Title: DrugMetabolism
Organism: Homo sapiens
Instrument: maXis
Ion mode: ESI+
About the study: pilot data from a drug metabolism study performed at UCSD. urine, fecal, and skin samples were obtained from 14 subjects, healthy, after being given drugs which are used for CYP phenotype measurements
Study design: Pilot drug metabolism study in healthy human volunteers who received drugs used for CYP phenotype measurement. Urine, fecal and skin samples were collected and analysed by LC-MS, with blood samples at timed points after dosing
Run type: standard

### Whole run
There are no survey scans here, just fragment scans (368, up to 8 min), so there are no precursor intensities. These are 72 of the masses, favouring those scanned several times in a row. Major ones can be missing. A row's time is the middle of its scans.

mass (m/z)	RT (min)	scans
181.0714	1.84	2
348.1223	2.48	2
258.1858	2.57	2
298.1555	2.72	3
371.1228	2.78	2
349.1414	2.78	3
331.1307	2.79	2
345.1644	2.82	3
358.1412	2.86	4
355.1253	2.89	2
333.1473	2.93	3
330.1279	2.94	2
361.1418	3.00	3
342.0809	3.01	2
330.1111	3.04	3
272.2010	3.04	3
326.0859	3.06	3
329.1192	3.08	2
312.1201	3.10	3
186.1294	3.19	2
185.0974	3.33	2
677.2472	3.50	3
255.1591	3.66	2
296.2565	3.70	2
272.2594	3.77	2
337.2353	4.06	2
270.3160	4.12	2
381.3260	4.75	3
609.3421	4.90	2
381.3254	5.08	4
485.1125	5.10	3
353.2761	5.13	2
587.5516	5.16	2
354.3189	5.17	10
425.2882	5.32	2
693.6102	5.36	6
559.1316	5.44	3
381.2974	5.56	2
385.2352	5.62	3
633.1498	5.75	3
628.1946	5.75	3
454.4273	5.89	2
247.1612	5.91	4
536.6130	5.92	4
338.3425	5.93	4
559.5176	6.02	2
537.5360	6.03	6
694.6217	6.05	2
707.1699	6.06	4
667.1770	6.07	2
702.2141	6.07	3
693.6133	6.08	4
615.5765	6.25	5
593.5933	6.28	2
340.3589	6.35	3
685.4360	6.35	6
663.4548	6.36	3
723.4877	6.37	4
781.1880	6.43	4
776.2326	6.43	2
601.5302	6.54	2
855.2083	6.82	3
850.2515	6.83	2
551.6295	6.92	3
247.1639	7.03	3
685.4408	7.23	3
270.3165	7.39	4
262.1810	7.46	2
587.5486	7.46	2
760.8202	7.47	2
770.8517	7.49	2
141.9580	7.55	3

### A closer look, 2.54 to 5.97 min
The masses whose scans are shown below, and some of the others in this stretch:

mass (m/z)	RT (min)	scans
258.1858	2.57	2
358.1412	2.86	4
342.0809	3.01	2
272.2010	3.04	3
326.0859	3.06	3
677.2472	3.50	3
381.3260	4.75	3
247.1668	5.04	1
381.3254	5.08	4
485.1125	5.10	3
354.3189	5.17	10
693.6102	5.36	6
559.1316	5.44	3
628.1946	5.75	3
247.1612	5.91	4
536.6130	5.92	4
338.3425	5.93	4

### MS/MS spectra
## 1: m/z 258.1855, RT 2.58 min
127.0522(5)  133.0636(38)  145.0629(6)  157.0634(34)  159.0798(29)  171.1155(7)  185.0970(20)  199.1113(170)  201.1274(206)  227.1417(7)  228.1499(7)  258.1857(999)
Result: Level 2: Dextrorphan | C17H23NO | [M+H]+ | CN1CCC23CCCCC2C1Cc1ccc(O)cc13. Class: Morphinans.
Peak assignments: 258.1857: precursor | 227.1417: C16H19O+ (CH5N lost) | 201.1274: C14H17O+ (C3H7N lost) | 199.1113: C14H15O+ (C3H9N lost) | 185.0970: C13H13O+ (C4H11N lost) | 159.0798: C11H11O+ (C6H13N lost) | 157.0634: C11H9O+ | 145.0629: C10H9O+ | 133.0636: C9H9O+

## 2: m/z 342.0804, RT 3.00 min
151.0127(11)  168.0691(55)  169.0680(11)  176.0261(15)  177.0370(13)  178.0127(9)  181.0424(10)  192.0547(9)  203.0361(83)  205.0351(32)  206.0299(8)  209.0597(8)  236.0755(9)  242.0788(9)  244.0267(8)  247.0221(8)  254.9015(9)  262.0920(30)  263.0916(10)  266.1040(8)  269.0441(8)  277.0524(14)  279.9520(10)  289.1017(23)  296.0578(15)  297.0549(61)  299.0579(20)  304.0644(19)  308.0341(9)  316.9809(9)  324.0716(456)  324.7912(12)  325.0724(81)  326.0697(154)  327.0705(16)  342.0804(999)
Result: Level 2: alpha-Hydroxymidazolam | C18H13ClFN3O | [M+H]+ | OCc1ncc2n1-c1ccc(Cl)cc1C(c1ccccc1F)=NC2.
Peak assignments: 342.0804: precursor | 324.0716: C18H12ClFN3+ (H2O lost) | 297.0549: C17H11ClFN2+ (CH3NO lost)

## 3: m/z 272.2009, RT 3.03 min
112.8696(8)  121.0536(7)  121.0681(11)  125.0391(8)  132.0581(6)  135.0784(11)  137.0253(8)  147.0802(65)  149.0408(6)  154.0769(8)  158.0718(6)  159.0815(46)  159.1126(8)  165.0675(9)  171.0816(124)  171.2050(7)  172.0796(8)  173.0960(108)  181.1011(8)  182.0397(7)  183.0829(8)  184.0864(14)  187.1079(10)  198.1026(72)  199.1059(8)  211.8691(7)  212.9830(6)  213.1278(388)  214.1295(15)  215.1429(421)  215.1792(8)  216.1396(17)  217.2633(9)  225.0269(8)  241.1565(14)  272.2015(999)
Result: Ion formula C18H26NO+; adduct and structure open. Class: Morphinans.
Peak assignments: 272.2015: precursor | 216.1396: C14H18NO+ (C4H8 lost) | 215.1429: C15H19O+ (C3H7N lost) | 213.1278: C15H17O+ (C3H9N lost) | 173.0960: C12H13O+ (C6H13N lost) | 147.0802: C10H11O+

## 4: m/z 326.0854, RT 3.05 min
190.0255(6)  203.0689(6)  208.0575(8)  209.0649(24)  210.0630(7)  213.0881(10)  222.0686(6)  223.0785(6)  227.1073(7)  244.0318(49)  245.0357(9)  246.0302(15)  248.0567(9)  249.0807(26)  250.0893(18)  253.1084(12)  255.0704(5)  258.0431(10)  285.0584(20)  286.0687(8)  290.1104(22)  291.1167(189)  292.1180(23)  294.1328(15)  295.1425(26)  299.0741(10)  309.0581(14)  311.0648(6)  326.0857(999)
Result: C18H13ClFN3, seen as [M+H]+. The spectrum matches Midazolam, Cc1ncc2n1-c1ccc(Cl)cc1C(c1ccccc1F)=NC2 (MSI level 2). Regioisomers cannot be ruled out by MS2.
Peak assignments: 326.0857: precursor | 309.0581: C18H11ClFN2+ (NH3 lost) | 299.0741: C17H13ClFN2+ (HCN lost) | 290.1104: C18H13FN3+ (HCl lost) | 285.0584: C16H11ClFN2+ (C2H3N lost) | 249.0807: C16H10FN2+ (C2H4ClN lost) | 244.0318: C14H8ClFN+ (C4H6N2 lost) | 222.0686: C15H9FN+

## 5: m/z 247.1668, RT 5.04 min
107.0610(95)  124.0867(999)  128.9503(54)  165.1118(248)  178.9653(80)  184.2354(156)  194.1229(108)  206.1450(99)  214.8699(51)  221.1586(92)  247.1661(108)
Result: Ion formula C12H19N6+; adduct and structure open.
Peak assignments: 247.1661: precursor | 165.1118: C8H13N4+ (C4H6N2 lost) | 124.0867: C6H10N3+ | 107.0610: C6H7N2+

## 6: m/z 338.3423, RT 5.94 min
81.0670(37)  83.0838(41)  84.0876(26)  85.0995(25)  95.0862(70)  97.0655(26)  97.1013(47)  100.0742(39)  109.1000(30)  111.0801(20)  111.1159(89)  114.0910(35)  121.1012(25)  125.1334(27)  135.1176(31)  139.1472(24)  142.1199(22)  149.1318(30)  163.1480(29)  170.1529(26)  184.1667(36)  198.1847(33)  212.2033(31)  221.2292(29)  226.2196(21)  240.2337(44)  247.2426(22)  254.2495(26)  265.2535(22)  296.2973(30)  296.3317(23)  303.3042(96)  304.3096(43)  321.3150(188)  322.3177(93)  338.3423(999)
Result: Lipid FA 22:1 amide (C22H43NO, [M+H]+); chains and positions are not fixed.
Peak assignments: 338.3423: precursor | 321.3150: C22H41O+ (NH3 lost) | 303.3042: C22H39+ (H2O + NH3 lost) | 296.3317: C20H42N+ (C2H2O lost) | 265.2535: C18H33O+ (C4H11N lost) | 240.2337: C15H30NO+ (C7H14 lost) | 198.1847: C12H24NO+ | 170.1529: C10H20NO+ | 163.1480: C12H19+ | 149.1318: C11H17+ | 139.1472: C10H19+ | 135.1176: C10H15+ | 125.1334: C9H17+ | 121.1012: C9H13+ | 114.0910: C6H12NO+ | 111.1159: C8H15+ | 111.0801: C7H11O+ | 109.1000: C8H13+ | 100.0742: C5H10NO+ | 97.1013: C7H13+ | 97.0655: C6H9O+ | 95.0862: C7H11+ | 85.0995: C6H13+ | 83.0838: C6H11+

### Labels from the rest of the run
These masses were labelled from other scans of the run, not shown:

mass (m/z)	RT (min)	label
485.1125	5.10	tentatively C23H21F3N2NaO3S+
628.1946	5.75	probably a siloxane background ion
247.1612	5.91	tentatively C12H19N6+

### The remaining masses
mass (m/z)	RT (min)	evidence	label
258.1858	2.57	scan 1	putatively Dextrorphan, C17H23NO [M+H]+
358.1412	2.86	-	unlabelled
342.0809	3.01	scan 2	putatively alpha-Hydroxymidazolam, C18H13ClFN3O [M+H]+
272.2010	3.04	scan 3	C18H26NO+
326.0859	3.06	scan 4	putatively Midazolam, C18H13ClFN3 [M+H]+
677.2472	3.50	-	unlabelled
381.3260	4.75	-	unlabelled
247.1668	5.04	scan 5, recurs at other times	C12H19N6+ (perhaps background, or a peak's tail)
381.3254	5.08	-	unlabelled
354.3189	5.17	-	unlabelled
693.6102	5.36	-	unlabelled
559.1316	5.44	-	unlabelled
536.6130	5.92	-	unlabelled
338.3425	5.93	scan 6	FA 22:1 amide, C22H43NO [M+H]+, usually a lab contaminant